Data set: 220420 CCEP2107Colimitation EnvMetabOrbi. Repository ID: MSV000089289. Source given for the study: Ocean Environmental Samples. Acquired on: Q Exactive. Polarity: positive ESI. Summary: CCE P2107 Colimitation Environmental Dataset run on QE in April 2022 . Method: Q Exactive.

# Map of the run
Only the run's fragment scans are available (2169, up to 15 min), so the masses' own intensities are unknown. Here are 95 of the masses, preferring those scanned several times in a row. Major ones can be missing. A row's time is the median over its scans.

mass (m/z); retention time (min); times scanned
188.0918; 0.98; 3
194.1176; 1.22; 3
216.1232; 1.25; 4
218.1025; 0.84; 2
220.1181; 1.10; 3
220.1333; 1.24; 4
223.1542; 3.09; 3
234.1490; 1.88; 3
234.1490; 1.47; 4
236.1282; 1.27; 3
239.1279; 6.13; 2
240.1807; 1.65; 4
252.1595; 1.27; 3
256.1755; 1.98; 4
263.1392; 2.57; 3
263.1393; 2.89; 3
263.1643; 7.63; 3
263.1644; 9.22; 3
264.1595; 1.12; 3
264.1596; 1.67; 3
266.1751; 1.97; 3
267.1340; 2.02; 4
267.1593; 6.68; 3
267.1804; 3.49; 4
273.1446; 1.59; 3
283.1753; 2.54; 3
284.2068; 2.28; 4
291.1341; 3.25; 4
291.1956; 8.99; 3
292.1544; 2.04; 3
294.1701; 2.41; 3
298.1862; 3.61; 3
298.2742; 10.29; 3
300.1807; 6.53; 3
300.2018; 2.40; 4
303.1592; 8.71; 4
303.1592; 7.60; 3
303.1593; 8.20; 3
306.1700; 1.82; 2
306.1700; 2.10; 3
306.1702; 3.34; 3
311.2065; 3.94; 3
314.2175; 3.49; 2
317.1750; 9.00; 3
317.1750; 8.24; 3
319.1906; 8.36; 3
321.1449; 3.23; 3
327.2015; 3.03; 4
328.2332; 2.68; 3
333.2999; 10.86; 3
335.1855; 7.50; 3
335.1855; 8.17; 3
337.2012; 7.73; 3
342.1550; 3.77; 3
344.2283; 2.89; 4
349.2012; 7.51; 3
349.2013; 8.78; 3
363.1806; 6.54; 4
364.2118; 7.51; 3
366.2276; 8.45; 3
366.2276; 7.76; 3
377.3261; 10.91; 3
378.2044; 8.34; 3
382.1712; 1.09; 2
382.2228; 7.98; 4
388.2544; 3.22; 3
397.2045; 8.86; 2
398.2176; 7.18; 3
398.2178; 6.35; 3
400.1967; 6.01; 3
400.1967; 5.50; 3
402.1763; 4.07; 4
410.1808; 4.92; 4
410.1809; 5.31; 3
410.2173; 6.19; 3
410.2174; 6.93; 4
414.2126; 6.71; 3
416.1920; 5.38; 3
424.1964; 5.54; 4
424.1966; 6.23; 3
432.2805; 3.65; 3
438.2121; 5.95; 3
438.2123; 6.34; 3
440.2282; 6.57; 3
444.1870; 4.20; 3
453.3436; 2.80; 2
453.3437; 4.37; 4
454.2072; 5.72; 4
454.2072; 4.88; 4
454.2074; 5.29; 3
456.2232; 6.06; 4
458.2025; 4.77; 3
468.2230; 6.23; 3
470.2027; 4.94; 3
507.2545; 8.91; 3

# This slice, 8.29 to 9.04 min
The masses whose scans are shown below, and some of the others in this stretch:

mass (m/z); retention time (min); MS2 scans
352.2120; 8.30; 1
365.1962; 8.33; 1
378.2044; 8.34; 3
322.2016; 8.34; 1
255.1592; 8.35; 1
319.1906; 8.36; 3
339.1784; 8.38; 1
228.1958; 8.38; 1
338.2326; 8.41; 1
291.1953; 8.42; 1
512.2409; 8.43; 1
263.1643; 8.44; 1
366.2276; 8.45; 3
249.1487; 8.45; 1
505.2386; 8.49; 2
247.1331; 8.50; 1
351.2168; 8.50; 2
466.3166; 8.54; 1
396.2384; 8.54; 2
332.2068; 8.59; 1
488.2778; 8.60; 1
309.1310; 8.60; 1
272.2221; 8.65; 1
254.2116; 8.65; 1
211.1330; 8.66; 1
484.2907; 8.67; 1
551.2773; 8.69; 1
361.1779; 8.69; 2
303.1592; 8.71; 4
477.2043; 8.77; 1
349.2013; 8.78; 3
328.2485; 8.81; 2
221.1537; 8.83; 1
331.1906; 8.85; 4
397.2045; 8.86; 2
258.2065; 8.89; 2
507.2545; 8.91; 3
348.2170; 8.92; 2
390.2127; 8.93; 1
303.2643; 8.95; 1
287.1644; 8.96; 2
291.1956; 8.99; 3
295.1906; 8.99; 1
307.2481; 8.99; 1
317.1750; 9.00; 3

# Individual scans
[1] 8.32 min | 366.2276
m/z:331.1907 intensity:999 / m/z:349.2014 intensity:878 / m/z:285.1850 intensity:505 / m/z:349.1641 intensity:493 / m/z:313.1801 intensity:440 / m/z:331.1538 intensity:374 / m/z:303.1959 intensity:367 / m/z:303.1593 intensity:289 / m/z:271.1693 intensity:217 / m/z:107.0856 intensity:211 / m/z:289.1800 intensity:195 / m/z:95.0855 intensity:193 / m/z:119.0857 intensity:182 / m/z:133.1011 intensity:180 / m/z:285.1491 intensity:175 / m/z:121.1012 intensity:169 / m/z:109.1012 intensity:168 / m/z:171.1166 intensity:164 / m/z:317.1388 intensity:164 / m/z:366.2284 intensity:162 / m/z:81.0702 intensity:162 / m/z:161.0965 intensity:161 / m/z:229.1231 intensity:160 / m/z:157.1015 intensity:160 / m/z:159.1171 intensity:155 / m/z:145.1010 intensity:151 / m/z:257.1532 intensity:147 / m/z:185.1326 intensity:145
Ion C20H32NO5+, likely [M+NH4]+ of C20H28O5; structure open. (p = 0.98).
Assigned peaks:
- m/z 81.0702 C6H9+
- m/z 95.0855 C7H11+
- m/z 107.0856 C8H11+
- m/z 109.1012 C8H13+
- m/z 119.0857 C9H11+
- m/z 157.1015 C12H13+
- m/z 159.1171 C12H15+
- m/z 161.0965 C11H13O+
- m/z 171.1166 C13H15+
- m/z 185.1326 C14H17+
- m/z 257.1532 C17H21O2+
- m/z 271.1693 C18H23O2+
- m/z 285.1491 C18H21O3+
- m/z 285.1850 C19H25O2+
- m/z 289.1800 C18H25O3+
- m/z 303.1593 C18H23O4+
- m/z 303.1959 C19H27O3+
- m/z 313.1801 C20H25O3+
- m/z 331.1907 C20H27O4+
- m/z 349.2014 C20H29O5+
- m/z 366.2284 C20H32NO5+ (precursor)

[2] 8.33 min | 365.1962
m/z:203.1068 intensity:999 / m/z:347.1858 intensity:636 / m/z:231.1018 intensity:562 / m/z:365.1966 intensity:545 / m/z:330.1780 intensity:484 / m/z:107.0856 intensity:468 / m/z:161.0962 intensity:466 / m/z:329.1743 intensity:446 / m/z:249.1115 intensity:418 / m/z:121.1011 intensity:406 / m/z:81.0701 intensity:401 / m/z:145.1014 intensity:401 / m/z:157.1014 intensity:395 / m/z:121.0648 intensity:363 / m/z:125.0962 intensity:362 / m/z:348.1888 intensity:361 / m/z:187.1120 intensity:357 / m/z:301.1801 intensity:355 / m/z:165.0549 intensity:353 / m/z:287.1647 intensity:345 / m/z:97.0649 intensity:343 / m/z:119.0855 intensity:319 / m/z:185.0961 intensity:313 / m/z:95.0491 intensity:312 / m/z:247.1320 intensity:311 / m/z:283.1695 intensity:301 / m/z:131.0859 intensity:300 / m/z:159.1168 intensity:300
Ion formula C20H29O6+; adduct and structure open. (p = 1.00).
Assigned peaks:
- m/z 81.0701 C6H9+
- m/z 95.0491 C6H7O+
- m/z 97.0649 C6H9O+
- m/z 107.0856 C8H11+
- m/z 119.0855 C9H11+
- m/z 121.0648 C8H9O+
- m/z 125.0962 C8H13O+
- m/z 131.0859 C10H11+
- m/z 157.1014 C12H13+
- m/z 159.1168 C12H15+
- m/z 161.0962 C11H13O+
- m/z 165.0549 C9H9O3+
- m/z 185.0961 C13H13O+
- m/z 187.1120 C13H15O+
- m/z 203.1068 C13H15O2+
- m/z 231.1018 C14H15O3+
- m/z 249.1115 C14H17O4+
- m/z 283.1695 C19H23O2+
- m/z 287.1647 C18H23O3+
- m/z 301.1801 C19H25O3+
- m/z 329.1743 C20H25O4+
- m/z 347.1858 C20H27O5+
- m/z 365.1966 C20H29O6+ (precursor)

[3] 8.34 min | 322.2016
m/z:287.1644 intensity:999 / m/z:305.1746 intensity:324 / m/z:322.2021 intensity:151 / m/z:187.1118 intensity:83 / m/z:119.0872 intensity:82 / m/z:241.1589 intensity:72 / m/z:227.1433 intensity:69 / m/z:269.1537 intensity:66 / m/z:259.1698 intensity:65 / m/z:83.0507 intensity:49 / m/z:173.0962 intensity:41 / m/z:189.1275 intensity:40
Ion C18H28NO4+, likely [M+NH4]+ of C18H24O4; structure open. (p = 0.98).
Assigned peaks:
- m/z 173.0962 C12H13O+
- m/z 187.1118 C13H15O+
- m/z 189.1275 C13H17O+
- m/z 227.1433 C16H19O+
- m/z 241.1589 C17H21O+
- m/z 259.1698 C17H23O2+
- m/z 269.1537 C18H21O2+
- m/z 287.1644 C18H23O3+
- m/z 305.1746 C18H25O4+
- m/z 322.2021 C18H28NO4+ (precursor)
Candidates for C18H24O4 [M+NH4]+, with the chance of each:
- CC1=CC(=O)C(C)(CCC(=O)O)C2C3CC4CC12CC4(C)O3 (0.14)
- CC(C=CC1(O)C(C)=C(C2CC2)C(=O)CC1(C)C)=CC(=O)O (0.13)
- C=CCC1=C(C)C(O)(C=CC(C)=CC(=O)O)C(C)(C)CC1=O (0.06)
- CC12CCC34CC3(CC(=O)O)C(=O)CCC4C1(C)CCC2=O (0.06)
- none of these (0.61)

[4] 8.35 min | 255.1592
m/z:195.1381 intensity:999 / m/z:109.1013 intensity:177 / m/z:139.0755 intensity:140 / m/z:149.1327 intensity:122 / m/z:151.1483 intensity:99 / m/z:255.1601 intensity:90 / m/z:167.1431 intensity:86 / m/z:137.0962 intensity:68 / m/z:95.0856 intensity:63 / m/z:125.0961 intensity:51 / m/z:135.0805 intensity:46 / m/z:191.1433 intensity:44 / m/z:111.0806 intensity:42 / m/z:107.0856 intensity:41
Ion formula C14H23O4+; adduct and structure open. (p = 0.99).
Assigned peaks:
- m/z 95.0856 C7H11+
- m/z 107.0856 C8H11+
- m/z 109.1013 C8H13+
- m/z 111.0806 C7H11O+
- m/z 125.0961 C8H13O+
- m/z 135.0805 C9H11O+
- m/z 137.0962 C9H13O+
- m/z 139.0755 C8H11O2+
- m/z 149.1327 C11H17+
- m/z 151.1483 C11H19+
- m/z 167.1431 C11H19O+
- m/z 191.1433 C13H19O+
- m/z 195.1381 C12H19O2+
- m/z 255.1601 C14H23O4+ (precursor)

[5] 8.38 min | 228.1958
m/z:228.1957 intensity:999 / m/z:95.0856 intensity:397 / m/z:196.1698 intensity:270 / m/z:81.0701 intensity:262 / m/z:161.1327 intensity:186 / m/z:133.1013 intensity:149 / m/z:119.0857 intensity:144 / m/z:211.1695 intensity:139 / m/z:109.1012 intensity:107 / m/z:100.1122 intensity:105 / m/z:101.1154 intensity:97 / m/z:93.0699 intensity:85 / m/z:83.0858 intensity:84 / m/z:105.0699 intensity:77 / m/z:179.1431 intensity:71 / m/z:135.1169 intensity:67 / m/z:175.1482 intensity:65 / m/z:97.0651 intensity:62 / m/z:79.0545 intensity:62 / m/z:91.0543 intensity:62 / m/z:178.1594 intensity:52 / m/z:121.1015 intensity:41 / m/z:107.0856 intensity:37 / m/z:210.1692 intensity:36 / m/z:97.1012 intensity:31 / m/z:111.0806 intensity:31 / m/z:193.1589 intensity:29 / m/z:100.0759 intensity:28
Ion formula C13H26NO2+; adduct and structure open. (p = 1.00).
Assigned peaks:
- m/z 79.0545 C6H7+
- m/z 81.0701 C6H9+
- m/z 83.0858 C6H11+
- m/z 91.0543 C7H7+
- m/z 93.0699 C7H9+
- m/z 95.0856 C7H11+
- m/z 97.0651 C6H9O+
- m/z 97.1012 C7H13+
- m/z 100.0759 C5H10NO+
- m/z 100.1122 C6H14N+
- m/z 105.0699 C8H9+
- m/z 107.0856 C8H11+
- m/z 109.1012 C8H13+
- m/z 111.0806 C7H11O+
- m/z 119.0857 C9H11+
- m/z 135.1169 C10H15+
- m/z 161.1327 C12H17+
- m/z 175.1482 C13H19+
- m/z 178.1594 C12H20N+
- m/z 179.1431 C12H19O+
- m/z 193.1589 C13H21O+
- m/z 196.1698 C12H22NO+
- m/z 211.1695 C13H23O2+
- m/z 228.1957 C13H26NO2+ (precursor)

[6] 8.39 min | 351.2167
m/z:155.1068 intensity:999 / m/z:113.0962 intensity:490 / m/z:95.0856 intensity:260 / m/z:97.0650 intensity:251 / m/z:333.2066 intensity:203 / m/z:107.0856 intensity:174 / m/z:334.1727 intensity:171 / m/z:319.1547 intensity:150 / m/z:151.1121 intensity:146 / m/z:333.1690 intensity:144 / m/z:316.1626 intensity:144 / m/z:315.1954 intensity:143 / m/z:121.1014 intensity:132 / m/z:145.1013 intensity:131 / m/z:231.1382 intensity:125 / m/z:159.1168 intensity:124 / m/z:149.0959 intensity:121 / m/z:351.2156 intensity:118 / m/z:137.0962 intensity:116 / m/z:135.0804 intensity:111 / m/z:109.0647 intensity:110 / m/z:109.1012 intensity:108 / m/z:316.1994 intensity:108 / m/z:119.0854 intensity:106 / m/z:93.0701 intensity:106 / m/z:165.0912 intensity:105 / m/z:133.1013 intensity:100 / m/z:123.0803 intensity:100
Ion formula C20H31O5+; adduct and structure open. (p = 0.99).
Assigned peaks:
- m/z 93.0701 C7H9+
- m/z 95.0856 C7H11+
- m/z 97.0650 C6H9O+
- m/z 107.0856 C8H11+
- m/z 109.0647 C7H9O+
- m/z 109.1012 C8H13+
- m/z 113.0962 C7H13O+
- m/z 119.0854 C9H11+
- m/z 123.0803 C8H11O+
- m/z 135.0804 C9H11O+
- m/z 137.0962 C9H13O+
- m/z 149.0959 C10H13O+
- m/z 151.1121 C10H15O+
- m/z 155.1068 C9H15O2+
- m/z 159.1168 C12H15+
- m/z 165.0912 C10H13O2+
- m/z 231.1382 C15H19O2+
- m/z 315.1954 C20H27O3+
- m/z 333.2066 C20H29O4+
- m/z 351.2156 C20H31O5+ (precursor)

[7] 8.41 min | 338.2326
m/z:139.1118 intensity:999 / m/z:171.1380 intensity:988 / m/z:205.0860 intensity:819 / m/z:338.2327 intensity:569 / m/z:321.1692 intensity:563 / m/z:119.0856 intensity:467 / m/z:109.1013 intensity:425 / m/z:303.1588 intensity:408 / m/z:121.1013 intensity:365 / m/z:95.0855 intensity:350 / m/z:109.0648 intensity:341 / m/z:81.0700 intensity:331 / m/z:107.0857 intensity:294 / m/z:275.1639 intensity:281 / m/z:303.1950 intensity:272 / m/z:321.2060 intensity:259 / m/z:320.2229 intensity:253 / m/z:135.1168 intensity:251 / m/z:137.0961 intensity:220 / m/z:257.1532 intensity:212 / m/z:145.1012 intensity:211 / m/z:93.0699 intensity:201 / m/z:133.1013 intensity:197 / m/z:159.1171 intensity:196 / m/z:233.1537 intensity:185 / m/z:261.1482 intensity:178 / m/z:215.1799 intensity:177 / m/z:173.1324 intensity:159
Ion formula C19H32NO4+; adduct and structure open. (p = 0.97).
Assigned peaks:
- m/z 81.0700 C6H9+
- m/z 93.0699 C7H9+
- m/z 95.0855 C7H11+
- m/z 107.0857 C8H11+
- m/z 109.0648 C7H9O+
- m/z 109.1013 C8H13+
- m/z 119.0856 C9H11+
- m/z 135.1168 C10H15+
- m/z 137.0961 C9H13O+
- m/z 139.1118 C9H15O+
- m/z 159.1171 C12H15+
- m/z 171.1380 C10H19O2+
- m/z 173.1324 C13H17+
- m/z 215.1799 C16H23+
- m/z 233.1537 C15H21O2+
- m/z 257.1532 C17H21O2+
- m/z 261.1482 C16H21O3+
- m/z 275.1639 C17H23O3+
- m/z 303.1950 C19H27O3+
- m/z 320.2229 C19H30NO3+
- m/z 321.2060 C19H29O4+
- m/z 338.2327 C19H32NO4+ (precursor)

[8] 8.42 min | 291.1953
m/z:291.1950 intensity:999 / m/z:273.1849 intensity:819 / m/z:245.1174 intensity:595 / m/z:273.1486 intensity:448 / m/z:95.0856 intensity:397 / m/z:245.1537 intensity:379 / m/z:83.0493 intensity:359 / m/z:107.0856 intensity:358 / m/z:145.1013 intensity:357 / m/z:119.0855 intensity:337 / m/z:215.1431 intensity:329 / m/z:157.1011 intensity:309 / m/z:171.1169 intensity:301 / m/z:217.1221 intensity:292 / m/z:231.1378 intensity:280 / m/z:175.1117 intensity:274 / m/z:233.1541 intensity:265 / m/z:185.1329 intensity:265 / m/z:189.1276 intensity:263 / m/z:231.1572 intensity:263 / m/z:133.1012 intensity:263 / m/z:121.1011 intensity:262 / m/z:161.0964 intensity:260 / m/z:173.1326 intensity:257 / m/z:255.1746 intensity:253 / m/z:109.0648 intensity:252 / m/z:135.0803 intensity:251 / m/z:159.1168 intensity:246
Ion formula C18H27O3+; adduct and structure open. (p = 1.00).
Assigned peaks:
- m/z 83.0493 C5H7O+
- m/z 95.0856 C7H11+
- m/z 107.0856 C8H11+
- m/z 109.0648 C7H9O+
- m/z 119.0855 C9H11+
- m/z 135.0803 C9H11O+
- m/z 157.1011 C12H13+
- m/z 159.1168 C12H15+
- m/z 161.0964 C11H13O+
- m/z 171.1169 C13H15+
- m/z 173.1326 C13H17+
- m/z 175.1117 C12H15O+
- m/z 185.1329 C14H17+
- m/z 189.1276 C13H17O+
- m/z 215.1431 C15H19O+
- m/z 217.1221 C14H17O2+
- m/z 231.1378 C15H19O2+
- m/z 233.1541 C15H21O2+
- m/z 245.1537 C16H21O2+
- m/z 255.1746 C18H23O+
- m/z 273.1849 C18H25O2+
- m/z 291.1950 C18H27O3+ (precursor)

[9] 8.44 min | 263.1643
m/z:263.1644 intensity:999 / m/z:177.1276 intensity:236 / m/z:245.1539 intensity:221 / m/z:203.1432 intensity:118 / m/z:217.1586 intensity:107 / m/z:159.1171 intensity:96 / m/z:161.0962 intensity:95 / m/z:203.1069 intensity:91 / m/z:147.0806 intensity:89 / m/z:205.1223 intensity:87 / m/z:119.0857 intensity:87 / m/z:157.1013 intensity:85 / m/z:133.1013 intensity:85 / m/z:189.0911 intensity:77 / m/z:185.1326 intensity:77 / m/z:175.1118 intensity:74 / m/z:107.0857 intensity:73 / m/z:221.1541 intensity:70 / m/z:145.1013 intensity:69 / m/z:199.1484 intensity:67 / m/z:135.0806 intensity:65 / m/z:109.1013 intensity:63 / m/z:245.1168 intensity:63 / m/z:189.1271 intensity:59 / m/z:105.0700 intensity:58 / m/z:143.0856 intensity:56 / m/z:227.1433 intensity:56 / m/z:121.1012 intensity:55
Ion formula C16H23O3+; adduct and structure open. (p = 1.00).
Assigned peaks:
- m/z 105.0700 C8H9+
- m/z 107.0857 C8H11+
- m/z 109.1013 C8H13+
- m/z 119.0857 C9H11+
- m/z 135.0806 C9H11O+
- m/z 143.0856 C11H11+
- m/z 147.0806 C10H11O+
- m/z 157.1013 C12H13+
- m/z 159.1171 C12H15+
- m/z 161.0962 C11H13O+
- m/z 175.1118 C12H15O+
- m/z 177.1276 C12H17O+
- m/z 185.1326 C14H17+
- m/z 189.0911 C12H13O2+
- m/z 189.1271 C13H17O+
- m/z 199.1484 C15H19+
- m/z 203.1069 C13H15O2+
- m/z 203.1432 C14H19O+
- m/z 205.1223 C13H17O2+
- m/z 217.1586 C15H21O+
- m/z 221.1541 C14H21O2+
- m/z 227.1433 C16H19O+
- m/z 245.1539 C16H21O2+
- m/z 263.1644 C16H23O3+ (precursor)

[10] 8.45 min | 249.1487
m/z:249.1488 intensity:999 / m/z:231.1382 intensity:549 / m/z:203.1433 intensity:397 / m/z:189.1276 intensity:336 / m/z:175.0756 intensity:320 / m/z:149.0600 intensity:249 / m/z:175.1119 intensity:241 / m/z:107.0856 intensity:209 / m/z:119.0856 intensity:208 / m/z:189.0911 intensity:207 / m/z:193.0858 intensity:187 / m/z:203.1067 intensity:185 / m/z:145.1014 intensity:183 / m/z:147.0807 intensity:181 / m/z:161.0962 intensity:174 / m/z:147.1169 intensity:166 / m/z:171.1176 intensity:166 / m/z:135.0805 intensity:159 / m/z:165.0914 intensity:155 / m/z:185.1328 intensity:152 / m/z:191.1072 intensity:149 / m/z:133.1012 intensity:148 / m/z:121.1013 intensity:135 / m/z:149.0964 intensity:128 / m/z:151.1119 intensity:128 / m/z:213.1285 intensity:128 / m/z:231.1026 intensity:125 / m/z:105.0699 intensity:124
Ion formula C15H21O3+; adduct and structure open. (p = 1.00). Likely class: Prenol lipids.
Assigned peaks:
- m/z 105.0699 C8H9+
- m/z 107.0856 C8H11+
- m/z 119.0856 C9H11+
- m/z 135.0805 C9H11O+
- m/z 147.0807 C10H11O+
- m/z 147.1169 C11H15+
- m/z 149.0600 C9H9O2+
- m/z 149.0964 C10H13O+
- m/z 151.1119 C10H15O+
- m/z 161.0962 C11H13O+
- m/z 165.0914 C10H13O2+
- m/z 171.1176 C13H15+
- m/z 175.0756 C11H11O2+
- m/z 175.1119 C12H15O+
- m/z 185.1328 C14H17+
- m/z 189.0911 C12H13O2+
- m/z 189.1276 C13H17O+
- m/z 191.1072 C12H15O2+
- m/z 193.0858 C11H13O3+
- m/z 203.1067 C13H15O2+
- m/z 203.1433 C14H19O+
- m/z 213.1285 C15H17O+
- m/z 231.1382 C15H19O2+
- m/z 249.1488 C15H21O3+ (precursor)

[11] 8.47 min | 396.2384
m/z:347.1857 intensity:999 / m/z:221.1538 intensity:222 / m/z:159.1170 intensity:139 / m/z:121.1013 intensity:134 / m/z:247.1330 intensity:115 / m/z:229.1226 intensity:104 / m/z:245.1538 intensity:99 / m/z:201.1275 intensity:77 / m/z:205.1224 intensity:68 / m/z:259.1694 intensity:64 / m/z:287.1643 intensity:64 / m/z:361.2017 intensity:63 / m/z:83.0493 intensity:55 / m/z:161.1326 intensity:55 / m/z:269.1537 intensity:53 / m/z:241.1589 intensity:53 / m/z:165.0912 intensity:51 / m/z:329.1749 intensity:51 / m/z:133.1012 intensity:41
Ion C21H34NO6+, likely [M+NH4]+ of C21H30O6; structure open. (p = 0.99).
Assigned peaks:
- m/z 83.0493 C5H7O+
- m/z 159.1170 C12H15+
- m/z 161.1326 C12H17+
- m/z 165.0912 C10H13O2+
- m/z 201.1275 C14H17O+
- m/z 205.1224 C13H17O2+
- m/z 221.1538 C14H21O2+
- m/z 245.1538 C16H21O2+
- m/z 247.1330 C15H19O3+
- m/z 259.1694 C17H23O2+
- m/z 269.1537 C18H21O2+
- m/z 287.1643 C18H23O3+
- m/z 329.1749 C20H25O4+
- m/z 347.1857 C20H27O5+
- m/z 361.2017 C21H29O5+

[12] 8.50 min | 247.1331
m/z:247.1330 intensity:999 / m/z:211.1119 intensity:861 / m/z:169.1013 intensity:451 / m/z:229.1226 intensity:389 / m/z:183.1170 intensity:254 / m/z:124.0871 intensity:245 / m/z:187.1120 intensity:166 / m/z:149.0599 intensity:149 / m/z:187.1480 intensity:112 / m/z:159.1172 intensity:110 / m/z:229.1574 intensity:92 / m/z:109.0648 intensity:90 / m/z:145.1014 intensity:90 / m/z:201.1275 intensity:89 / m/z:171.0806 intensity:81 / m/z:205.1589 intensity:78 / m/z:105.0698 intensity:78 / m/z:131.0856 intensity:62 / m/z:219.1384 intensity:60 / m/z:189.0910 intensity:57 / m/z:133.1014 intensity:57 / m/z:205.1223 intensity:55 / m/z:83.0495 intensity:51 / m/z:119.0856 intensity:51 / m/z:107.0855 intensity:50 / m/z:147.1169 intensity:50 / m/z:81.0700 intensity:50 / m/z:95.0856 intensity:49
Ion formula C15H19O3+; adduct and structure open. (p = 1.00).
Assigned peaks:
- m/z 81.0700 C6H9+
- m/z 83.0495 C5H7O+
- m/z 95.0856 C7H11+
- m/z 105.0698 C8H9+
- m/z 107.0855 C8H11+
- m/z 109.0648 C7H9O+
- m/z 119.0856 C9H11+
- m/z 131.0856 C10H11+
- m/z 147.1169 C11H15+
- m/z 149.0599 C9H9O2+
- m/z 159.1172 C12H15+
- m/z 169.1013 C13H13+
- m/z 171.0806 C12H11O+
- m/z 183.1170 C14H15+
- m/z 187.1120 C13H15O+
- m/z 189.0910 C12H13O2+
- m/z 201.1275 C14H17O+
- m/z 205.1223 C13H17O2+
- m/z 211.1119 C15H15O+
- m/z 219.1384 C14H19O2+
- m/z 229.1226 C15H17O2+
- m/z 247.1330 C15H19O3+ (precursor)

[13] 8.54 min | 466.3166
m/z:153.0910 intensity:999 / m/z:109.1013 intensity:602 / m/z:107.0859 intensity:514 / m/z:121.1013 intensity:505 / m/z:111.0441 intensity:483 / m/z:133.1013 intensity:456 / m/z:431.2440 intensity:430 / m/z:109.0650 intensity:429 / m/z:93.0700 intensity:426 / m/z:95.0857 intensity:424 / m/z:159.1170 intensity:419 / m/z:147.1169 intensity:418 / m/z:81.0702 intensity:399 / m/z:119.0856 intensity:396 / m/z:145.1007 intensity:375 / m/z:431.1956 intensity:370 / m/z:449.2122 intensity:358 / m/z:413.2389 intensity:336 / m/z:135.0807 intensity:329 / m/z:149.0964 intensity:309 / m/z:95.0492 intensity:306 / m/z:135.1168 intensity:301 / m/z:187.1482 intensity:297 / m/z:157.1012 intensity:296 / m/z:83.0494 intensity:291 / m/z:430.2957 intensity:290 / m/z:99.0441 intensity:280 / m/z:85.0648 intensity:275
Ion formula C26H44NO6+; adduct and structure open. (p = 1.00).
Assigned peaks:
- m/z 81.0702 C6H9+
- m/z 83.0494 C5H7O+
- m/z 85.0648 C5H9O+
- m/z 93.0700 C7H9+
- m/z 95.0492 C6H7O+
- m/z 95.0857 C7H11+
- m/z 99.0441 C5H7O2+
- m/z 107.0859 C8H11+
- m/z 109.0650 C7H9O+
- m/z 109.1013 C8H13+
- m/z 111.0441 C6H7O2+
- m/z 119.0856 C9H11+
- m/z 135.0807 C9H11O+
- m/z 135.1168 C10H15+
- m/z 147.1169 C11H15+
- m/z 149.0964 C10H13O+
- m/z 153.0910 C9H13O2+
- m/z 157.1012 C12H13+
- m/z 159.1170 C12H15+
- m/z 187.1482 C14H19+
- m/z 430.2957 C26H40NO4+

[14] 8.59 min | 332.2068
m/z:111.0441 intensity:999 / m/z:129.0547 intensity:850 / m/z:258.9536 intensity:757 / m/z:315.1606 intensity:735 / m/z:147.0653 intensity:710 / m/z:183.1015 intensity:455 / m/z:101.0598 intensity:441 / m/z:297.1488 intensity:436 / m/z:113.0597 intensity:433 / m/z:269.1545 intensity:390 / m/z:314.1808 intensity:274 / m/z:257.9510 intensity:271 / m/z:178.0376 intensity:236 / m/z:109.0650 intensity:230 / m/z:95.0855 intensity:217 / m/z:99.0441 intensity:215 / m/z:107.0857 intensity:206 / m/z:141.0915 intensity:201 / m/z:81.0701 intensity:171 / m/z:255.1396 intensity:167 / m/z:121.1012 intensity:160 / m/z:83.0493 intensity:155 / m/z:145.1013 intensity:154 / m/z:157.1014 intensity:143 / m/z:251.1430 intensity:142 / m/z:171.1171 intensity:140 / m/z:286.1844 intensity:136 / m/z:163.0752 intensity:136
Ion C16H30NO6+, likely [M+NH4]+ of C16H26O6; structure open. (p = 0.82).
Assigned peaks:
- m/z 81.0701 C6H9+
- m/z 83.0493 C5H7O+
- m/z 95.0855 C7H11+
- m/z 99.0441 C5H7O2+
- m/z 101.0598 C5H9O2+
- m/z 107.0857 C8H11+
- m/z 109.0650 C7H9O+
- m/z 111.0441 C6H7O2+
- m/z 113.0597 C6H9O2+
- m/z 129.0547 C6H9O3+
- m/z 141.0915 C8H13O2+
- m/z 147.0653 C6H11O4+
- m/z 157.1014 C12H13+
- m/z 163.0752 C10H11O2+
- m/z 171.1171 C13H15+
- m/z 183.1015 C10H15O3+

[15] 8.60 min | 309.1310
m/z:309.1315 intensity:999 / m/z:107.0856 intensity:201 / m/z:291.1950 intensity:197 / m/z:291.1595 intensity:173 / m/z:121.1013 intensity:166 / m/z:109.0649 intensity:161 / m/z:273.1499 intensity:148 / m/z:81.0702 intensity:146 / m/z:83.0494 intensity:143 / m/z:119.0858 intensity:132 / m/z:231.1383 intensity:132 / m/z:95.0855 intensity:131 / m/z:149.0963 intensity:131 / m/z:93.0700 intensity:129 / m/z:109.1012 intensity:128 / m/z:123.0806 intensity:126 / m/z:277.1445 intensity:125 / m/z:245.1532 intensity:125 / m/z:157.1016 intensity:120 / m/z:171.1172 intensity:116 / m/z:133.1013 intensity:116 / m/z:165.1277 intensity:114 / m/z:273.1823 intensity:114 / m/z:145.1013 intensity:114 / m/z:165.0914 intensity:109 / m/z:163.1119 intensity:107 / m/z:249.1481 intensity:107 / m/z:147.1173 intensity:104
Ion C14H22NaO6+, likely [M+Na]+ of C14H22O6; structure open. Another ion of the same compound would help confirm this. (p = 0.78).
Assigned peaks:
- m/z 81.0702 C6H9+
- m/z 83.0494 C5H7O+
- m/z 93.0700 C7H9+
- m/z 95.0855 C7H11+
- m/z 107.0856 C8H11+
- m/z 109.0649 C7H9O+
- m/z 109.1012 C8H13+
- m/z 119.0858 C9H11+
- m/z 123.0806 C8H11O+
- m/z 147.1173 C11H15+
- m/z 149.0963 C10H13O+
- m/z 157.1016 C12H13+
- m/z 163.1119 C11H15O+
- m/z 165.0914 C10H13O2+
- m/z 165.1277 C11H17O+
- m/z 171.1172 C13H15+
- m/z 309.1315 C14H22NaO6+ (precursor)

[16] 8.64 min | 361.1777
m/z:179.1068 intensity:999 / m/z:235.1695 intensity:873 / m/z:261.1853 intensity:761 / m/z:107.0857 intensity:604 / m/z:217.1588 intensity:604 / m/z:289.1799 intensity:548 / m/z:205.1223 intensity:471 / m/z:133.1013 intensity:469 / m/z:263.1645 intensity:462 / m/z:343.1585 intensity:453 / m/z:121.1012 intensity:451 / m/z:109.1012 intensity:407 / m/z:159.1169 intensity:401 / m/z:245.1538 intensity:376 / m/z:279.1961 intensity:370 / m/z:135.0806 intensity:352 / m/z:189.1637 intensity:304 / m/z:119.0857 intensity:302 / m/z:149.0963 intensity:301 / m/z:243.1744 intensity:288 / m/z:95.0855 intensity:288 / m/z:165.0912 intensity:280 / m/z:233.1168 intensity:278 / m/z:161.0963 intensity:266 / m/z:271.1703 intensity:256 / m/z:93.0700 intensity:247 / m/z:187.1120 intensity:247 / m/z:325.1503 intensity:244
Best ion formula, uncertain: C18H30ClO5+. Another ion of the same compound would help confirm this. (p = 0.70).
Assigned peaks:
- m/z 93.0700 C7H9+
- m/z 95.0855 C7H11+
- m/z 107.0857 C8H11+
- m/z 109.1012 C8H13+
- m/z 119.0857 C9H11+
- m/z 135.0806 C9H11O+
- m/z 149.0963 C10H13O+
- m/z 159.1169 C12H15+
- m/z 161.0963 C11H13O+
- m/z 165.0912 C10H13O2+
- m/z 179.1068 C11H15O2+
- m/z 187.1120 C13H15O+
- m/z 189.1637 C14H21+
- m/z 217.1588 C15H21O+
- m/z 235.1695 C15H23O2+
- m/z 243.1744 C17H23O+
- m/z 245.1538 C16H21O2+
- m/z 261.1853 C17H25O2+
- m/z 263.1645 C16H23O3+
- m/z 271.1703 C18H23O2+
- m/z 279.1961 C17H27O3+
- m/z 289.1799 C18H25O3+

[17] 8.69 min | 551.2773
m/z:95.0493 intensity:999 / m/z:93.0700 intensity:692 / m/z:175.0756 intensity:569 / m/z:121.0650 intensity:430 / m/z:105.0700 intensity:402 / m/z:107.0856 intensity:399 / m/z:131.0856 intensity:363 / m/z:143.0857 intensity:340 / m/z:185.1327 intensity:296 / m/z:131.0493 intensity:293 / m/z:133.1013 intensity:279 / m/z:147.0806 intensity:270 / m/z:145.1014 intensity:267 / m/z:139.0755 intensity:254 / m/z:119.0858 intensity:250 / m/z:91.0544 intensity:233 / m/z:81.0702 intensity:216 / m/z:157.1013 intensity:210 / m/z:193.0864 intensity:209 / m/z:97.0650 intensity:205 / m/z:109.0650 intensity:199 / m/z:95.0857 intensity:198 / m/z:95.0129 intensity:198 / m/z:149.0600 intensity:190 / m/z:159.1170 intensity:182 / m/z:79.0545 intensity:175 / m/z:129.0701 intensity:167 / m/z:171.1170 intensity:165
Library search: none. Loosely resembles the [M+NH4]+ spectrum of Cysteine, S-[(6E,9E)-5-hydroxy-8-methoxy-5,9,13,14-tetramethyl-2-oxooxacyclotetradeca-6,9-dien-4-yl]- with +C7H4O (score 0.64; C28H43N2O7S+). Tentative formulas, best first: C29H44O8P+ 0.38. Fragments with one fitting formula: 171.1170 C13H15+, 159.1170 C12H15+, 157.1013 C12H13+, 143.0857 C11H11+, 139.0755 C8H11O2+, 131.0856 C10H11+, 129.0701 C10H9+, 121.0650 C8H9O+, 119.0858 C9H11+, 109.0650 C7H9O+, 107.0856 C8H11+, 105.0700 C8H9+, 97.0650 C6H9O+, 95.0857 C7H11+, 95.0493 C6H7O+, 95.0129 C5H3O2+, 93.0700 C7H9+, 91.0544 C7H7+, 81.0702 C6H9+, 79.0545 C6H7+. Commonly read as 91.0544 (benzyl or tropylium), though other structures fit.

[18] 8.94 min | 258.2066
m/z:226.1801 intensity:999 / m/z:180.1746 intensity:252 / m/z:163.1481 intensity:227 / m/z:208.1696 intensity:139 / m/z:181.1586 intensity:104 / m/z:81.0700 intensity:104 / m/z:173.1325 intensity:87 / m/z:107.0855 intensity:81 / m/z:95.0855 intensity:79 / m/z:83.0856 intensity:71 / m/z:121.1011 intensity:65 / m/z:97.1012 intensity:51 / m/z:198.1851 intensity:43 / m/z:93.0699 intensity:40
Ion formula C14H28NO3+; adduct and structure open. (p = 1.00). Likely class: Fatty Acyls.
Assigned peaks:
- m/z 81.0700 C6H9+
- m/z 83.0856 C6H11+
- m/z 93.0699 C7H9+
- m/z 95.0855 C7H11+
- m/z 97.1012 C7H13+
- m/z 107.0855 C8H11+
- m/z 163.1481 C12H19+
- m/z 173.1325 C13H17+
- m/z 180.1746 C12H22N+
- m/z 181.1586 C12H21O+
- m/z 198.1851 C12H24NO+
- m/z 208.1696 C13H22NO+
- m/z 226.1801 C13H24NO2+

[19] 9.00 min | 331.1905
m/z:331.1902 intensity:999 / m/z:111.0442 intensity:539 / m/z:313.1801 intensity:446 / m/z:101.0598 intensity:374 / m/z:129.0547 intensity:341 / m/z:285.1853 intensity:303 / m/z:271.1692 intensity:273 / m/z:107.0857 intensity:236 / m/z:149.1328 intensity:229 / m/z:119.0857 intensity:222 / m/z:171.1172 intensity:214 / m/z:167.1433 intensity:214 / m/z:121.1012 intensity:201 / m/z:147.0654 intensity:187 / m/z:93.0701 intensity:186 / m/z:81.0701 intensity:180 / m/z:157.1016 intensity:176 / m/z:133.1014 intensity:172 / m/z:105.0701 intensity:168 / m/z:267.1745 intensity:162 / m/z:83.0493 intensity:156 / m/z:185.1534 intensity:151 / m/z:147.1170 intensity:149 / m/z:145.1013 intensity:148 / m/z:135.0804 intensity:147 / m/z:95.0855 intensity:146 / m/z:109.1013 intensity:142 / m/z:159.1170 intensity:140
Ion formula C20H27O4+; adduct and structure open. (p = 0.99).
Assigned peaks:
- m/z 81.0701 C6H9+
- m/z 83.0493 C5H7O+
- m/z 93.0701 C7H9+
- m/z 95.0855 C7H11+
- m/z 101.0598 C5H9O2+
- m/z 105.0701 C8H9+
- m/z 107.0857 C8H11+
- m/z 109.1013 C8H13+
- m/z 111.0442 C6H7O2+
- m/z 119.0857 C9H11+
- m/z 129.0547 C6H9O3+
- m/z 135.0804 C9H11O+
- m/z 147.0654 C6H11O4+
- m/z 147.1170 C11H15+
- m/z 149.1328 C11H17+
- m/z 157.1016 C12H13+
- m/z 159.1170 C12H15+
- m/z 167.1433 C11H19O+
- m/z 171.1172 C13H15+
- m/z 185.1534 C11H21O2+
- m/z 267.1745 C19H23O+
- m/z 271.1692 C18H23O2+
- m/z 285.1853 C19H25O2+
- m/z 313.1801 C20H25O3+
- m/z 331.1902 C20H27O4+ (precursor)

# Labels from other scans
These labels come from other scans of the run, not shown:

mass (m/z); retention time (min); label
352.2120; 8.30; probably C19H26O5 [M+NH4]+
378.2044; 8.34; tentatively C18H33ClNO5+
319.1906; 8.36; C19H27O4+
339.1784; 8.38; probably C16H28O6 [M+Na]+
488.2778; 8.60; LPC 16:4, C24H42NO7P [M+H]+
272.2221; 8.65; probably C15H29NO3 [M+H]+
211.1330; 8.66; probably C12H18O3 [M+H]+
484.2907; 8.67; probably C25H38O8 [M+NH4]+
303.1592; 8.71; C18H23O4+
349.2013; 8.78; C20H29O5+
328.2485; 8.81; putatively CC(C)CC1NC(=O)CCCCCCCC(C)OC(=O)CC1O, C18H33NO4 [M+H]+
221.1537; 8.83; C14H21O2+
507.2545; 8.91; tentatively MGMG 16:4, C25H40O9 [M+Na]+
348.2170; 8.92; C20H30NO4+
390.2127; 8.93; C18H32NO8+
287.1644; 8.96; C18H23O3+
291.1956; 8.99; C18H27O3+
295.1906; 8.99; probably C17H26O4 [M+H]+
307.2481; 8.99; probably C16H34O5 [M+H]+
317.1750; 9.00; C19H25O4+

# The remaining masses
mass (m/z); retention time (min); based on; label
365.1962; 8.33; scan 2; C20H29O6+
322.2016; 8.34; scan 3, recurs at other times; probably C18H24O4 [M+NH4]+ (perhaps background, or a peak's tail)
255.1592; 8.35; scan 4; C14H23O4+
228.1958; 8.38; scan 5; C13H26NO2+
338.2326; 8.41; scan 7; C19H32NO4+
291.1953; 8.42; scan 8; C18H27O3+
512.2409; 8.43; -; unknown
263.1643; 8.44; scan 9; C16H23O3+
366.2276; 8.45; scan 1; probably C20H28O5 [M+NH4]+
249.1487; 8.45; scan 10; C15H21O3+
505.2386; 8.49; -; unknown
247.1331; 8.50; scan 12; C15H19O3+
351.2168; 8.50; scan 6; C20H31O5+
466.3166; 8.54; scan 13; C26H44NO6+
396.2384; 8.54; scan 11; probably C21H30O6 [M+NH4]+
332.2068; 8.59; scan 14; probably C16H26O6 [M+NH4]+
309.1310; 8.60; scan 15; probably C14H22O6 [M+Na]+
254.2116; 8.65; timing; probably [M+H-H2O]+ of the molecule that gives 272.2221 (C15H29NO3)
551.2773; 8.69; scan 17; unknown
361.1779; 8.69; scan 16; tentatively C18H30ClO5+
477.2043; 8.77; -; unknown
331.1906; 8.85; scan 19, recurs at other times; C20H27O4+ (perhaps background, or a peak's tail)
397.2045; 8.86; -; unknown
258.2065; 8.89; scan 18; C14H28NO3+
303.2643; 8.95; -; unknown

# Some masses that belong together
- At 8.65 min, 2 masses probably come from one molecule, C15H29NO3: 272.2221 [M+H]+ and 254.2116 [M+H-H2O]+.